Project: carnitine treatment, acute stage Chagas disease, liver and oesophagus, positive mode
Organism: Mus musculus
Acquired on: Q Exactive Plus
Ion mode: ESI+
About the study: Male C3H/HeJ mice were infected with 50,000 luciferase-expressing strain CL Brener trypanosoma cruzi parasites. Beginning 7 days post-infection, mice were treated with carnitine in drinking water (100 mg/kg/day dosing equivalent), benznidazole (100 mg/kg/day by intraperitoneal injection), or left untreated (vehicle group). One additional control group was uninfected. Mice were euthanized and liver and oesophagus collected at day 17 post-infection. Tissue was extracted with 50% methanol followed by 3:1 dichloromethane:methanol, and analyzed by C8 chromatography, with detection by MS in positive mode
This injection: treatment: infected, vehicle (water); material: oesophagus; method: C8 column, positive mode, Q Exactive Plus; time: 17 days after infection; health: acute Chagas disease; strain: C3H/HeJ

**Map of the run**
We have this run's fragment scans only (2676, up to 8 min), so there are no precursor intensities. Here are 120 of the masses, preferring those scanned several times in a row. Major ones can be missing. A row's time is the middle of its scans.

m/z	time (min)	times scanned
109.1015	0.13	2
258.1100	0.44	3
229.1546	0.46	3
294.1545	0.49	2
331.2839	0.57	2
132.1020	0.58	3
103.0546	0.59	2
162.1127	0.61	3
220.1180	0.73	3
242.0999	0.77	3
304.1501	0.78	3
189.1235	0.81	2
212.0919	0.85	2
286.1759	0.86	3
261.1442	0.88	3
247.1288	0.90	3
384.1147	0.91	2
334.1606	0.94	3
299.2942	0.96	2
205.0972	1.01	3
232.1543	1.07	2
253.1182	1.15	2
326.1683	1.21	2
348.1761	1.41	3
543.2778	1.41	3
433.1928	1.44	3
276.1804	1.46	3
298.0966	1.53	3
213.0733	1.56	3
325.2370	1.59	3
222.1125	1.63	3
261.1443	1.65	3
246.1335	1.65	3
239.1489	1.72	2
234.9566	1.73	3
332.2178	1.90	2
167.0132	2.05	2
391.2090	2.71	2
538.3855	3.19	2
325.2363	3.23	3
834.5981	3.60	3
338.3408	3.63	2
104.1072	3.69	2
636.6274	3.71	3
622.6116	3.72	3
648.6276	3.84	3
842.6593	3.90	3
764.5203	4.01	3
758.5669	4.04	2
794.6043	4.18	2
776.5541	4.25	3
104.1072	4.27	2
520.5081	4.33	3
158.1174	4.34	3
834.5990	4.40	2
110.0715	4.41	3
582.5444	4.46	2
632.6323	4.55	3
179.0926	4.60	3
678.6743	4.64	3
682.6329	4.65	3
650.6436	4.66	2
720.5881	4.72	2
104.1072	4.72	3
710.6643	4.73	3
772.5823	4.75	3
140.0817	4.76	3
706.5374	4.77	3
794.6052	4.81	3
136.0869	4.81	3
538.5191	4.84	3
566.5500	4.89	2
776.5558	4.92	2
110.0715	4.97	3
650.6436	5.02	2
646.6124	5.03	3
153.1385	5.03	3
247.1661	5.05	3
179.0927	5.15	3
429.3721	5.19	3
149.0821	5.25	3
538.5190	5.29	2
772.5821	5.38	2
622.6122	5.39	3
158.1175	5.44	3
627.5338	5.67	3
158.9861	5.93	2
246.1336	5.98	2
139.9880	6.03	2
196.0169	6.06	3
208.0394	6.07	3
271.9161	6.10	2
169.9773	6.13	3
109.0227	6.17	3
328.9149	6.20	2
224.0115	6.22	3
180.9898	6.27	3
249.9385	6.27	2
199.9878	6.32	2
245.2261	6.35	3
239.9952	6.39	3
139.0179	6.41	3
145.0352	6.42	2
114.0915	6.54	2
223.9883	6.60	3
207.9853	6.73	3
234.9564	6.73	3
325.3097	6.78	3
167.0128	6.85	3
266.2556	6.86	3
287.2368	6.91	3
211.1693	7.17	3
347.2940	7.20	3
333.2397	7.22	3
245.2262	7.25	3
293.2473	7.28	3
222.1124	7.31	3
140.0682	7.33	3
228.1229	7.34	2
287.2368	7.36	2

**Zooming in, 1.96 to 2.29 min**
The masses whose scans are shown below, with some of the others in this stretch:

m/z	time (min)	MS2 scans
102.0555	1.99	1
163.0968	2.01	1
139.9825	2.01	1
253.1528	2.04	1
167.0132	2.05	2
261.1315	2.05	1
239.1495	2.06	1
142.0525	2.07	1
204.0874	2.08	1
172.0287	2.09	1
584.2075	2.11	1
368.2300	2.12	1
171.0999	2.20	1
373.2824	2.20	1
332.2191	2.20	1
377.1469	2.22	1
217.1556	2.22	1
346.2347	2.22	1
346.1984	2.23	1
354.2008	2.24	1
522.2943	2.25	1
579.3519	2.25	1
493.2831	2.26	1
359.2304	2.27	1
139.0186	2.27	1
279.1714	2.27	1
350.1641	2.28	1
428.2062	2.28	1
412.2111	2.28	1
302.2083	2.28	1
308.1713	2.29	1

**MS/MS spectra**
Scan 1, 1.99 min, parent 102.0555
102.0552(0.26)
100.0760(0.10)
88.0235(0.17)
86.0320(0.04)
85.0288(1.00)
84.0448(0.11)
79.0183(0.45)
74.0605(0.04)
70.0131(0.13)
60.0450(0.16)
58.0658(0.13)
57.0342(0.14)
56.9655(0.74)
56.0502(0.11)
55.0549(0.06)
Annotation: Best ion formula, uncertain: C4H8NO2+.
Annotated peaks: m/z 56.0502 C3H6N+ (loss of CH2O2); m/z 57.0342 C3H5O+ (loss of CH3NO); m/z 58.0658 C3H8N+ (loss of CO2); m/z 60.0450 C2H6NO+ (loss of C2H2O); m/z 74.0605 C3H8NO+ (loss of CO); m/z 84.0448 C4H6NO+ (loss of H2O); m/z 85.0288 C4H5O2+ (loss of NH3); m/z 102.0552 precursor

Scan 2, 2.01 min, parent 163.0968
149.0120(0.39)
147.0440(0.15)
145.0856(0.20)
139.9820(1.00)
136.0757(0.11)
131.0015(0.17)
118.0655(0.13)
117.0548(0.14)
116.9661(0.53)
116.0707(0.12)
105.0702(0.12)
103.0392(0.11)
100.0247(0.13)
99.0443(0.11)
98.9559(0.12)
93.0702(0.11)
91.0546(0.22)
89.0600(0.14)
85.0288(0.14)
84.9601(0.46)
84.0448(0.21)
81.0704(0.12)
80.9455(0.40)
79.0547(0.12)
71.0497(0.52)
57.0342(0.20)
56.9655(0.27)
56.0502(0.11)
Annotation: Ion C7H15O4+, likely [M+H]+ of C7H14O4; structure open. Some main peaks are unassigned, so the spectrum may be mixed.

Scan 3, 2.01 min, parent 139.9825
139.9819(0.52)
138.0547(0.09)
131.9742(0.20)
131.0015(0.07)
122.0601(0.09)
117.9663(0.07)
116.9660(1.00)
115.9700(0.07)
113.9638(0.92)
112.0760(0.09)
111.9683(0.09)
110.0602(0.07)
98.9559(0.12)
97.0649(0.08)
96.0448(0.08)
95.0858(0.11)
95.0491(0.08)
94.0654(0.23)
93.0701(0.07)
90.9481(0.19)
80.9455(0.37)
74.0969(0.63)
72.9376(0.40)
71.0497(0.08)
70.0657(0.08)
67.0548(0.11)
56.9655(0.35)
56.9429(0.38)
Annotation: Likely inorganic or metal-containing ion.

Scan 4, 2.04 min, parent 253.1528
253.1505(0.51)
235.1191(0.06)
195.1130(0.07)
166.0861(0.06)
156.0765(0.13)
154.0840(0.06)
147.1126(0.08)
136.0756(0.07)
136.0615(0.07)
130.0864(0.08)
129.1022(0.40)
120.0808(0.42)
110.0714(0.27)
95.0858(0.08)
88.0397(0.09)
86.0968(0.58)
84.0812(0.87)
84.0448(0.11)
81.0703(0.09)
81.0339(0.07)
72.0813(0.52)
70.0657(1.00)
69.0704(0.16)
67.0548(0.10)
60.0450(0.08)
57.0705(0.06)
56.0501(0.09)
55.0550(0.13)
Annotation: Small ions: 147.1126 C6H15N2O2+, 120.0808 C8H10N+, 95.0858 C7H11+, 88.0397 C3H6NO2+, 86.0968 C5H12N+, 84.0812 C5H10N+, 84.0448 C4H6NO+, 81.0703 C6H9+, 72.0813 C4H10N+, 70.0657 C4H8N+, 69.0704 C5H9+, 67.0548 C5H7+, 60.0450 C2H6NO+, 57.0705 C4H9+, 56.0501 C3H6N+, 55.0550 C4H7+. Commonly read as 120.0808 (phenylalanine immonium), 86.0968 (leucine or isoleucine immonium), 84.0812 (lysine or pipecolate immonium), though other structures fit. No confident formula. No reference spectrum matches.

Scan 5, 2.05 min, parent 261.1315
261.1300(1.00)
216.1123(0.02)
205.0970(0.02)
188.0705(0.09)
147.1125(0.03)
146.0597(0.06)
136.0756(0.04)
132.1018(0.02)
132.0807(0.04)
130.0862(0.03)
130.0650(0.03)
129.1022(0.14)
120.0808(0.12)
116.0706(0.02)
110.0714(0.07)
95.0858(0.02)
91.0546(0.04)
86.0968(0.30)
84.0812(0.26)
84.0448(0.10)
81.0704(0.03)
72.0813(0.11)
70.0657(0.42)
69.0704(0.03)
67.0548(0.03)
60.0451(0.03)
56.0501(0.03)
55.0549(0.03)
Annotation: Small ions: 132.0807 C9H10N+, 120.0808 C8H10N+, 110.0714 C5H8N3+, 91.0546 C7H7+, 86.0968 C5H12N+, 84.0812 C5H10N+, 84.0448 C4H6NO+, 81.0704 C6H9+, 72.0813 C4H10N+, 70.0657 C4H8N+, 69.0704 C5H9+, 67.0548 C5H7+, 60.0451 C2H6NO+, 56.0501 C3H6N+, 55.0549 C4H7+. Commonly read as 120.0808 (phenylalanine immonium), 110.0714 (histidine immonium), 86.0968 (leucine or isoleucine immonium), though other structures fit. No confident formula. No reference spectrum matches.

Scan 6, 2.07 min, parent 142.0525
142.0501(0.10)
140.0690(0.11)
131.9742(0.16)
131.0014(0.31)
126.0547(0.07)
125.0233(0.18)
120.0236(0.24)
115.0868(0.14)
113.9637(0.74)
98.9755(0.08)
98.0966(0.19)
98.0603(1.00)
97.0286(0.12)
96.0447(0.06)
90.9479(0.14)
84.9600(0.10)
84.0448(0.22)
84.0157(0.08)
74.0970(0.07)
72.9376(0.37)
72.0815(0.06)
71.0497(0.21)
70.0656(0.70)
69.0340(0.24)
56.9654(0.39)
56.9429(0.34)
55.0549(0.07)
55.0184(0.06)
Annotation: Ion C6H8NO3+, likely [M+H]+ of C6H7NO3; structure open. Some main peaks are unassigned, so the spectrum may be mixed.

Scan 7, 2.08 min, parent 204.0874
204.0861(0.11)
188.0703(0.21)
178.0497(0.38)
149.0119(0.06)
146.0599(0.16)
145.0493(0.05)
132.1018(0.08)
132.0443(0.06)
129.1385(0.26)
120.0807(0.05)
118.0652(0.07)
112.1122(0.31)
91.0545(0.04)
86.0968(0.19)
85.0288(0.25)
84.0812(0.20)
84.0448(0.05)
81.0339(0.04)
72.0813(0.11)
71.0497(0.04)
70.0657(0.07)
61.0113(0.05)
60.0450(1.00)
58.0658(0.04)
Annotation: Best ion formula, uncertain: C8H14NO5+. This scan alone may not settle the call.
Annotated peaks: m/z 58.0658 C3H8N+ (loss of C5H6O5); m/z 60.0450 C2H6NO+ (loss of C6H8O4); m/z 70.0657 C4H8N+ (loss of C4H6O5); m/z 71.0497 C4H7O+ (loss of C4H7NO4); m/z 72.0813 C4H10N+ (loss of C4H4O5); m/z 81.0339 C5H5O+ (loss of C3H9NO4); m/z 84.0448 C4H6NO+ (loss of C4H8O4); m/z 84.0812 C5H10N+ (loss of C3H4O5); m/z 85.0288 C4H5O2+ (loss of C4H9NO3); m/z 86.0968 C5H12N+ (loss of C3H2O5); m/z 91.0545 C7H7+; m/z 132.0443 C8H6NO+; m/z 132.1018 C6H14NO2+ (loss of C2O3); m/z 145.0493 C6H9O4+ (loss of C2H5NO); m/z 204.0861 precursor

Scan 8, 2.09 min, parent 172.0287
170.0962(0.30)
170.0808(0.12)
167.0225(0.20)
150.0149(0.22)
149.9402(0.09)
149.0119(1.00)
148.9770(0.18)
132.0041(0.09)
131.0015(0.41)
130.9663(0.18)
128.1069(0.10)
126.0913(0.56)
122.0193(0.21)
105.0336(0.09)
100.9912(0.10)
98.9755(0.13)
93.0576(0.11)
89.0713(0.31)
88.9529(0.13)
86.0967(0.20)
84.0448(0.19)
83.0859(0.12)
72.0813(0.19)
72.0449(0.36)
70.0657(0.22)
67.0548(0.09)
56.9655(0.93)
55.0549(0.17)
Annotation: Small ions: 84.0448 C4H6NO+, 67.0548 C5H7+, 55.0549 C4H7+. Commonly read as 84.0448 (glutamate or glutamine fragment), though other structures fit. No confident formula. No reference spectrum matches.

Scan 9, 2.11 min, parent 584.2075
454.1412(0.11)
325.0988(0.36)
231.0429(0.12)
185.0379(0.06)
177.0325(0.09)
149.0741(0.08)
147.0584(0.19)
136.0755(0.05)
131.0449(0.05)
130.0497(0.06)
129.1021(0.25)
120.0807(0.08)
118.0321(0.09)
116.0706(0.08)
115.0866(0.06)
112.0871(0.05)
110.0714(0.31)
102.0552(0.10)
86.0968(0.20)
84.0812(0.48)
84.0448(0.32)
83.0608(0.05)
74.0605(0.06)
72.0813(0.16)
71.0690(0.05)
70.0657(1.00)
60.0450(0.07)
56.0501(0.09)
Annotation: Best ion formula, uncertain: C21H38N5O10S2+.
Candidates for C21H37N5O10S2 [M+H]+, with the chance of each: CC(C)(CO)C(O)C(=O)NCCC(=O)NCCSSCC(NC(=O)CCC(N)C(=O)O)C(=O)NCC(=O)O (in silico) (0.16); not listed (0.84)
Annotated peaks: m/z 56.0501 C3H6N+; m/z 60.0450 C2H6NO+; m/z 70.0657 C4H8N+; m/z 72.0813 C4H10N+; m/z 74.0605 C3H8NO+; m/z 83.0608 C4H7N2+; m/z 84.0448 C4H6NO+; m/z 84.0812 C5H10N+; m/z 86.0968 C5H12N+; m/z 102.0552 C4H8NO2+; m/z 110.0714 C5H8N3+; m/z 112.0871 C5H10N3+; m/z 115.0866 C5H11N2O+; m/z 116.0706 C5H10NO2+; m/z 118.0321 C4H8NOS+; m/z 120.0807 C8H10N+; m/z 129.1021 C6H13N2O+; m/z 130.0497 C5H8NO3+; m/z 131.0449 C4H7N2O3+; m/z 136.0755 C8H10NO+; m/z 147.0584 C5H11N2OS+; m/z 149.0741 C5H13N2OS+

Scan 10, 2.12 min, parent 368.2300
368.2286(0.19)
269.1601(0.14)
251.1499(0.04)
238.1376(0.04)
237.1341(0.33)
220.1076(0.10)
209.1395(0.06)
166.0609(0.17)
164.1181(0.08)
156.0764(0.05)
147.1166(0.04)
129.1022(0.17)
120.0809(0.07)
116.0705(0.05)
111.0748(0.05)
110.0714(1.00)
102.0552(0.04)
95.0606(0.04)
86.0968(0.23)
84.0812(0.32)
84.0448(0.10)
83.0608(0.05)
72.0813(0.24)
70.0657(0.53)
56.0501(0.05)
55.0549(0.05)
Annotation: Ion C17H30N5O4+, likely [M+H]+ of C17H29N5O4; structure open. Class: Polypeptides.
Candidates for C17H29N5O4 [M+H]+, with the chance of each: CCC(C)C(NC(=O)C(Cc1cnc[nH]1)NC(=O)C(N)C(C)C)C(=O)O (0.14); CC(C)CC(NC(=O)C(Cc1cnc[nH]1)NC(=O)C(N)C(C)C)C(=O)O (0.07); not listed (0.79)
Annotated peaks: m/z 55.0549 C4H7+; m/z 56.0501 C3H6N+; m/z 70.0657 C4H8N+; m/z 72.0813 C4H10N+; m/z 83.0608 C4H7N2+; m/z 84.0448 C4H6NO+; m/z 84.0812 C5H10N+; m/z 86.0968 C5H12N+; m/z 95.0606 C5H7N2+; m/z 102.0552 C4H8NO2+; m/z 110.0714 C5H8N3+; m/z 116.0705 C5H10NO2+; m/z 120.0809 C8H10N+; m/z 129.1022 C6H13N2O+; m/z 147.1166 C11H15+; m/z 156.0764 C6H10N3O2+; m/z 164.1181 C9H14N3+; m/z 166.0609 C7H8N3O2+; m/z 209.1395 C10H17N4O+ (loss of C7H13NO3); m/z 220.1076 C11H14N3O2+ (loss of C6H16N2O2); m/z 237.1341 C11H17N4O2+ (loss of C6H13NO2); m/z 251.1499 C12H19N4O2+ (loss of C5H11NO2); m/z 269.1601 C12H21N4O3+ (loss of C5H9NO); m/z 368.2286 precursor

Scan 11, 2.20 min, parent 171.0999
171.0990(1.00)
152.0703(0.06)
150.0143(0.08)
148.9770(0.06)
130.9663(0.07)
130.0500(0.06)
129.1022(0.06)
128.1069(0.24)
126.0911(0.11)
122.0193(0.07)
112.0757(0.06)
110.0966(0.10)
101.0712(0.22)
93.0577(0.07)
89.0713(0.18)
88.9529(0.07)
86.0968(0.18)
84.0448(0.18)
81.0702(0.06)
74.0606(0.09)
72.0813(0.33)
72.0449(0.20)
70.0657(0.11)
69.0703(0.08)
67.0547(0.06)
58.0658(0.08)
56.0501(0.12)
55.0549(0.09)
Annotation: Small ions: 101.0712 C4H9N2O+. No confident formula. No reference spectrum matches.

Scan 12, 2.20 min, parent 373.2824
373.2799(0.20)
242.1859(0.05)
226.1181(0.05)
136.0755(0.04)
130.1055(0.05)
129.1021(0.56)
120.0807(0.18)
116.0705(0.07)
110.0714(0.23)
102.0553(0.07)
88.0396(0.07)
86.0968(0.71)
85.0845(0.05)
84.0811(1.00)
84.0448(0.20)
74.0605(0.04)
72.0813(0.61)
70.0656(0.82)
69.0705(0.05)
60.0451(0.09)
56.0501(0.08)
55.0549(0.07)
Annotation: Tentatively Lys-Ile-Leu, CCC(C)C(NC(=O)C(N)CCCCN)C(=O)NC(CC(C)C)C(=O)O or a related isomer (C18H36N4O4, [M+H]+). Class: Polypeptides.
Annotated peaks: m/z 55.0549 C4H7+; m/z 56.0501 C3H6N+; m/z 60.0451 C2H6NO+; m/z 69.0705 C5H9+; m/z 70.0656 C4H8N+; m/z 72.0813 C4H10N+; m/z 74.0605 C3H8NO+; m/z 84.0448 C4H6NO+; m/z 84.0811 C5H10N+; m/z 86.0968 C5H12N+; m/z 88.0396 C3H6NO2+; m/z 102.0553 C4H8NO2+; m/z 110.0714 C5H8N3+; m/z 116.0705 C5H10NO2+; m/z 120.0807 C8H10N+; m/z 129.1021 C6H13N2O+; m/z 136.0755 C8H10NO+; m/z 242.1859 C12H24N3O2+ (loss of C6H13NO2); m/z 373.2799 precursor

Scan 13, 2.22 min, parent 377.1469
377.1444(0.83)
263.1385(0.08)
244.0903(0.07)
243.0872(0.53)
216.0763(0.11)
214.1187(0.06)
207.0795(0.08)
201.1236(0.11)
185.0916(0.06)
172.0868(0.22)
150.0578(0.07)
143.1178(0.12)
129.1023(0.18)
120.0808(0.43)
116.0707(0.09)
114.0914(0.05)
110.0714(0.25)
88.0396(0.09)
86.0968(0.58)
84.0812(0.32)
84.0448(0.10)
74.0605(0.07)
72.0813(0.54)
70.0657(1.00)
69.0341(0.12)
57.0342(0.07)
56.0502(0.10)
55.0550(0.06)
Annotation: [M+H]+ of C17H20N4O6, probably Riboflavin, Cc1cc2nc3c(=O)[nH]c(=O)nc-3n(CC(O)C(O)C(O)CO)c2cc1C. Class: Pteridines and derivatives.
Candidates for C17H20N4O6 [M+H]+, with the chance of each: Riboflavin, Cc1cc2nc3c(=O)[nH]c(=O)nc-3n(CC(O)C(O)C(O)CO)c2cc1C (0.85); not listed (0.15)
Annotated peaks: m/z 55.0550 C4H7+; m/z 56.0502 C3H6N+; m/z 57.0342 C3H5O+; m/z 69.0341 C4H5O+; m/z 70.0657 C4H8N+; m/z 72.0813 C4H10N+; m/z 74.0605 C3H8NO+; m/z 84.0448 C4H6NO+; m/z 84.0812 C5H10N+; m/z 86.0968 C5H12N+; m/z 88.0396 C3H6NO2+; m/z 110.0714 C5H8N3+; m/z 114.0914 C6H12NO+; m/z 116.0707 C5H10NO2+; m/z 120.0808 C8H10N+; m/z 129.1023 C6H13N2O+; m/z 143.1178 C7H15N2O+; m/z 172.0868 C10H10N3+; m/z 185.0916 C8H13N2O3+ (loss of C9H8N2O3); m/z 201.1236 C9H17N2O3+ (loss of C8H4N2O3); m/z 214.1187 C9H16N3O3+ (loss of C8H5NO3); m/z 216.0763 C11H10N3O2+ (loss of C6H11NO4); m/z 263.1385 C14H19N2O3+ (loss of C3H2N2O3); m/z 377.1444 precursor

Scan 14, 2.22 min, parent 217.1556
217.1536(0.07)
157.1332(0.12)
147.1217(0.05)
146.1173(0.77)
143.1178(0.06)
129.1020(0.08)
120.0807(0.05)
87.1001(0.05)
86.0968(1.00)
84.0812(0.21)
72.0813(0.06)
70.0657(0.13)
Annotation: Ion C10H21N2O3+, likely [M+H]+ of C10H20N2O3; structure open. Class: Carboxylic acids and derivatives.
Annotated peaks: m/z 70.0657 C4H8N+ (loss of C6H13NO3); m/z 72.0813 C4H10N+ (loss of C6H11NO3); m/z 84.0812 C5H10N+ (loss of C5H11NO3); m/z 86.0968 C5H12N+ (loss of C5H9NO3); m/z 120.0807 C8H10N+; m/z 129.1020 C6H13N2O+ (loss of C4H8O2); m/z 143.1178 C7H15N2O+ (loss of C3H6O2); m/z 146.1173 C7H16NO2+ (loss of C3H5NO); m/z 157.1332 C8H17N2O+ (loss of C2H4O2); m/z 217.1536 precursor

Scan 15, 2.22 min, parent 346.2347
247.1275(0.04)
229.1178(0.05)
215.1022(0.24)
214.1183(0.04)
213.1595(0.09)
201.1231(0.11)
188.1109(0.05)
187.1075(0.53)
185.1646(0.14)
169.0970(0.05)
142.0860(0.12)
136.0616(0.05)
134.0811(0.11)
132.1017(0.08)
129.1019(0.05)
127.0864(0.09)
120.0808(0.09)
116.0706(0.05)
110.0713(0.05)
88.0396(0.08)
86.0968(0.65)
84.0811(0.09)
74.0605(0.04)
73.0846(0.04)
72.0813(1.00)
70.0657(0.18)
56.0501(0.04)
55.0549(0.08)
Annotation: Ion C16H32N3O5+, likely [M+H]+ of C16H31N3O5; structure open.
Annotated peaks: m/z 55.0549 C4H7+; m/z 56.0501 C3H6N+; m/z 70.0657 C4H8N+; m/z 72.0813 C4H10N+; m/z 74.0605 C3H8NO+; m/z 84.0811 C5H10N+; m/z 86.0968 C5H12N+; m/z 88.0396 C3H6NO2+; m/z 110.0713 C5H8N3+; m/z 116.0706 C5H10NO2+; m/z 120.0808 C8H10N+; m/z 127.0864 C6H11N2O+; m/z 129.1019 C6H13N2O+; m/z 132.1017 C6H14NO2+; m/z 134.0811 C5H12NO3+; m/z 136.0616 C4H10NO4+; m/z 142.0860 C7H12NO2+; m/z 169.0970 C8H13N2O2+ (loss of C8H19NO3); m/z 185.1646 C10H21N2O+ (loss of C6H11NO4); m/z 187.1075 C8H15N2O3+ (loss of C8H17NO2); m/z 201.1231 C9H17N2O3+ (loss of C7H15NO2); m/z 213.1595 C11H21N2O2+ (loss of C5H11NO3); m/z 214.1183 C9H16N3O3+ (loss of C7H16O2); m/z 215.1022 C9H15N2O4+ (loss of C7H17NO); m/z 229.1178 C10H17N2O4+ (loss of C6H15NO)

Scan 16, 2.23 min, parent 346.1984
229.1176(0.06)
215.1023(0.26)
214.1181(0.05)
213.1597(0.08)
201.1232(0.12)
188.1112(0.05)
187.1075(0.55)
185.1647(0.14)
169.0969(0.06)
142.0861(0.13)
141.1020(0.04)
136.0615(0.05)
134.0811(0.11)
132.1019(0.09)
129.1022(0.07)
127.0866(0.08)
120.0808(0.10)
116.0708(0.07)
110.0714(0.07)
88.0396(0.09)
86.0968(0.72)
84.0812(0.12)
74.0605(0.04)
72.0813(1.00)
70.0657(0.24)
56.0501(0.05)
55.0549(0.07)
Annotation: Ion C15H28N3O6+, likely [M+H]+ of C15H27N3O6; structure open.
Candidates for C15H27N3O6 [M+H]+, with the chance of each: Val-Asp-Ile, CCC(C)C(NC(=O)C(CC(=O)O)NC(=O)C(N)C(C)C)C(=O)O (0.09); Val-Asp-Leu, CC(C)CC(NC(=O)C(CC(=O)O)NC(=O)C(N)C(C)C)C(=O)O (0.07); not listed (0.84)
Annotated peaks: m/z 55.0549 C4H7+; m/z 56.0501 C3H6N+; m/z 70.0657 C4H8N+; m/z 72.0813 C4H10N+; m/z 74.0605 C3H8NO+; m/z 84.0812 C5H10N+; m/z 86.0968 C5H12N+; m/z 88.0396 C3H6NO2+; m/z 110.0714 C5H8N3+; m/z 116.0708 C5H10NO2+; m/z 120.0808 C8H10N+; m/z 127.0866 C6H11N2O+; m/z 129.1022 C6H13N2O+; m/z 132.1019 C6H14NO2+; m/z 134.0811 C5H12NO3+; m/z 136.0615 C4H10NO4+; m/z 141.1020 C7H13N2O+; m/z 142.0861 C7H12NO2+; m/z 169.0969 C8H13N2O2+ (loss of C7H15NO4); m/z 185.1647 C10H21N2O+ (loss of C5H7NO5); m/z 187.1075 C8H15N2O3+ (loss of C7H13NO3); m/z 201.1232 C9H17N2O3+ (loss of C6H11NO3); m/z 213.1597 C11H21N2O2+ (loss of C4H7NO4); m/z 214.1181 C9H16N3O3+ (loss of C6H12O3); m/z 215.1023 C9H15N2O4+ (loss of C6H13NO2); m/z 229.1176 C10H17N2O4+ (loss of C5H11NO2)

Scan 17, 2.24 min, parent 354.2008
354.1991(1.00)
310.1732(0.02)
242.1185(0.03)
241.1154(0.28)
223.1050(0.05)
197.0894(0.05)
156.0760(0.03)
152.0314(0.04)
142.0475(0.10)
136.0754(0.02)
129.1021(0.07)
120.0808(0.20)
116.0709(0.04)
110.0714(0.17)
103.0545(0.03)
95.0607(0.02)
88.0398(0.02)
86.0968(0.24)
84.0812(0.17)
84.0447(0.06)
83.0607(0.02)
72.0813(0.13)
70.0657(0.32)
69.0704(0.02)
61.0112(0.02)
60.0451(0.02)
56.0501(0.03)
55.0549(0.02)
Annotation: Ion C15H29N3NaO5+, likely [M+Na]+ of C15H29N3O5; structure open. Class: Polypeptides.
Candidates for C15H29N3O5 [M+Na]+, with the chance of each: Val-Thr-Ile, CCC(C)C(NC(=O)C(NC(=O)C(N)C(C)C)C(C)O)C(=O)O (0.11); Val-Thr-Leu, CC(C)CC(NC(=O)C(NC(=O)C(N)C(C)C)C(C)O)C(=O)O (0.03); not listed (0.86)
Annotated peaks: m/z 55.0549 C4H7+; m/z 56.0501 C3H6N+; m/z 60.0451 C2H6NO+; m/z 69.0704 C5H9+; m/z 70.0657 C4H8N+; m/z 72.0813 C4H10N+; m/z 83.0607 C4H7N2+; m/z 84.0447 C4H6NO+; m/z 84.0812 C5H10N+; m/z 86.0968 C5H12N+; m/z 88.0398 C3H6NO2+; m/z 95.0607 C5H7N2+; m/z 103.0545 C8H7+; m/z 110.0714 C5H8N3+; m/z 116.0709 C5H10NO2+; m/z 120.0808 C8H10N+; m/z 129.1021 C6H13N2O+; m/z 136.0754 C8H10NO+; m/z 142.0475 C4H9NNaO3+; m/z 197.0894 C7H14N2NaO3+ (loss of C8H15NO2); m/z 223.1050 C9H16N2NaO3+ (loss of C6H13NO2); m/z 241.1154 C9H18N2NaO4+ (loss of C6H11NO); m/z 310.1732 C13H25N3NaO4+ (loss of C2H4O); m/z 354.1991 precursor

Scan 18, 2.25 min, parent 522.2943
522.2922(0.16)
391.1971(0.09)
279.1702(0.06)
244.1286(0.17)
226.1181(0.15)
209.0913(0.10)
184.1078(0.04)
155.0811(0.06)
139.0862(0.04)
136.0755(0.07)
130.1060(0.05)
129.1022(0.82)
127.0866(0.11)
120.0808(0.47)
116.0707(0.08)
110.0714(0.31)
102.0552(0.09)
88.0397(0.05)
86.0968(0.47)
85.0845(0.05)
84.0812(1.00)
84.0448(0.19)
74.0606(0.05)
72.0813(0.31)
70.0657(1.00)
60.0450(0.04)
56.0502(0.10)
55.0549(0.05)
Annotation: Ion C25H40N5O7+, likely [M+H]+ of C25H39N5O7; structure open.
Annotated peaks: m/z 55.0549 C4H7+; m/z 56.0502 C3H6N+; m/z 60.0450 C2H6NO+; m/z 70.0657 C4H8N+; m/z 72.0813 C4H10N+; m/z 74.0606 C3H8NO+; m/z 84.0448 C4H6NO+; m/z 84.0812 C5H10N+; m/z 86.0968 C5H12N+; m/z 88.0397 C3H6NO2+; m/z 102.0552 C4H8NO2+; m/z 110.0714 C5H8N3+; m/z 116.0707 C5H10NO2+; m/z 120.0808 C8H10N+; m/z 127.0866 C6H11N2O+; m/z 129.1022 C6H13N2O+; m/z 136.0755 C8H10NO+; m/z 139.0862 C7H11N2O+; m/z 155.0811 C7H11N2O2+; m/z 184.1078 C8H14N3O2+; m/z 226.1181 C10H16N3O3+; m/z 244.1286 C10H18N3O4+; m/z 279.1702 C15H23N2O3+; m/z 391.1971 C19H27N4O5+ (loss of C6H13NO2); m/z 522.2922 precursor

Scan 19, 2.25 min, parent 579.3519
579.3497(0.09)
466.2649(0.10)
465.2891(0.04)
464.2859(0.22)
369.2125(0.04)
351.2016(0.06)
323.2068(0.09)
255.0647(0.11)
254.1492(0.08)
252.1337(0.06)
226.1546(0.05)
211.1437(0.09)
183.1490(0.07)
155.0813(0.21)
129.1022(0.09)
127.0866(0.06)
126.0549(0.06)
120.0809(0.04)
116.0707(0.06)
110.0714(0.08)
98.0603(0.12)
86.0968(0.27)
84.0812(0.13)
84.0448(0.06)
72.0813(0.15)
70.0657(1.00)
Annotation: Ion C28H47N6O7+, likely [M+H]+ of C28H46N6O7; structure open. Class: Polypeptides.
Annotated peaks: m/z 70.0657 C4H8N+; m/z 72.0813 C4H10N+; m/z 84.0448 C4H6NO+; m/z 84.0812 C5H10N+; m/z 86.0968 C5H12N+; m/z 98.0603 C5H8NO+; m/z 110.0714 C5H8N3+; m/z 116.0707 C5H10NO2+; m/z 120.0809 C8H10N+; m/z 126.0549 C6H8NO2+; m/z 127.0866 C6H11N2O+; m/z 129.1022 C6H13N2O+; m/z 155.0813 C7H11N2O2+; m/z 183.1490 C10H19N2O+; m/z 211.1437 C11H19N2O2+; m/z 226.1546 C11H20N3O2+; m/z 252.1337 C12H18N3O3+; m/z 255.0647 C15H11O4+; m/z 351.2016 C17H27N4O4+; m/z 369.2125 C17H29N4O5+; m/z 464.2859 C23H38N5O5+ (loss of C5H9NO2); m/z 466.2649 C22H36N5O6+ (loss of C6H11NO); m/z 579.3497 precursor

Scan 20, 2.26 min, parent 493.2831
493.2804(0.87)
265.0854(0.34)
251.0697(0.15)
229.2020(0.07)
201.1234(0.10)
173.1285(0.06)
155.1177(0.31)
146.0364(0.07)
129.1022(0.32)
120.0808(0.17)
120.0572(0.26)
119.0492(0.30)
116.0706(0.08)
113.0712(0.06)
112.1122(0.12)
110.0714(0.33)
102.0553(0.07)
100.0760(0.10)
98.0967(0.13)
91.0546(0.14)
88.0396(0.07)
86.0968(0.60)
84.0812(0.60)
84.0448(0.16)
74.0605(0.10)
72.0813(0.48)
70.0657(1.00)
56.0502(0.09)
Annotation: Best ion formula, uncertain: C28H37N4O4+.
Candidates for C28H36N4O4 [M+H]+, with the chance of each: O=C1C2c3cc(ccc3OC2c2ccc(O)cc2)C2CC(O)=NCCCN1CCCCNCCCN2 (0.21); not listed (0.79)
Annotated peaks: m/z 56.0502 C3H6N+; m/z 70.0657 C4H8N+; m/z 72.0813 C4H10N+; m/z 74.0605 C3H8NO+; m/z 84.0448 C4H6NO+; m/z 84.0812 C5H10N+; m/z 86.0968 C5H12N+; m/z 88.0396 C3H6NO2+; m/z 91.0546 C7H7+; m/z 98.0967 C6H12N+; m/z 100.0760 C5H10NO+; m/z 102.0553 C4H8NO2+; m/z 110.0714 C5H8N3+; m/z 112.1122 C7H14N+; m/z 113.0712 C5H9N2O+; m/z 116.0706 C5H10NO2+; m/z 119.0492 C8H7O+; m/z 120.0572 C8H8O+•; m/z 120.0808 C8H10N+; m/z 129.1022 C6H13N2O+; m/z 155.1177 C8H15N2O+; m/z 173.1285 C8H17N2O2+; m/z 201.1234 C9H17N2O3+; m/z 229.2020 C11H25N4O+; m/z 265.0854 C17H13O3+; m/z 493.2804 precursor

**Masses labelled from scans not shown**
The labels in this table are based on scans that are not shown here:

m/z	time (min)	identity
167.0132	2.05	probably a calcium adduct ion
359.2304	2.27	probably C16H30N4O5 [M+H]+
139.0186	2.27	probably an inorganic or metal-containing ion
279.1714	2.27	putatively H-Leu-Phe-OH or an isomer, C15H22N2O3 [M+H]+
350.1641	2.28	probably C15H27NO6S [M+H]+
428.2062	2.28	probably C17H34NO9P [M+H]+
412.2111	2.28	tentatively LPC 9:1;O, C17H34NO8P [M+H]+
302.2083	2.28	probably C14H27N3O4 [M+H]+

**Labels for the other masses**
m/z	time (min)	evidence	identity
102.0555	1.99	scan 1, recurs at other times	tentatively C4H8NO2+ (perhaps background, or a peak's tail)
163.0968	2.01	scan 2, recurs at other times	probably C7H14O4 [M+H]+ (the spectrum may be mixed) (perhaps background, or a peak's tail)
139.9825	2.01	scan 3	probably an inorganic or metal-containing ion
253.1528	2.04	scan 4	no label
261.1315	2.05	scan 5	no label
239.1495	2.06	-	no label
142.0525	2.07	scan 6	probably C6H7NO3 [M+H]+ (the spectrum may be mixed)
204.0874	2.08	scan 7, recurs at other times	tentatively C8H14NO5+ (perhaps background, or a peak's tail)
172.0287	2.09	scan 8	no label
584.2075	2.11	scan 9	tentatively C21H38N5O10S2+
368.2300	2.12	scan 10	probably C17H29N5O4 [M+H]+
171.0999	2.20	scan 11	no label
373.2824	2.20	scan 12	tentatively Lys-Ile-Leu or an isomer, C18H36N4O4 [M+H]+
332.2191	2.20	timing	probably [M+H]+ of the molecule that gives 354.2008 (C15H29N3O5)
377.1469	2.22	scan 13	likely Riboflavin, C17H20N4O6 [M+H]+
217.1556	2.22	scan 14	probably C10H20N2O3 [M+H]+
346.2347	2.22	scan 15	probably C16H31N3O5 [M+H]+
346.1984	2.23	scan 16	probably C15H27N3O6 [M+H]+
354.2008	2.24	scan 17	probably C15H29N3O5 [M+Na]+
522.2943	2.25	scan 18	probably C25H39N5O7 [M+H]+
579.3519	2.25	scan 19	probably C28H46N6O7 [M+H]+
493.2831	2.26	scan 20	tentatively C28H37N4O4+
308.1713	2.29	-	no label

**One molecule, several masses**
- At 2.24 min, 2 masses probably come from one molecule, C15H29N3O5: 354.2008 [M+Na]+ and 332.2191 [M+H]+.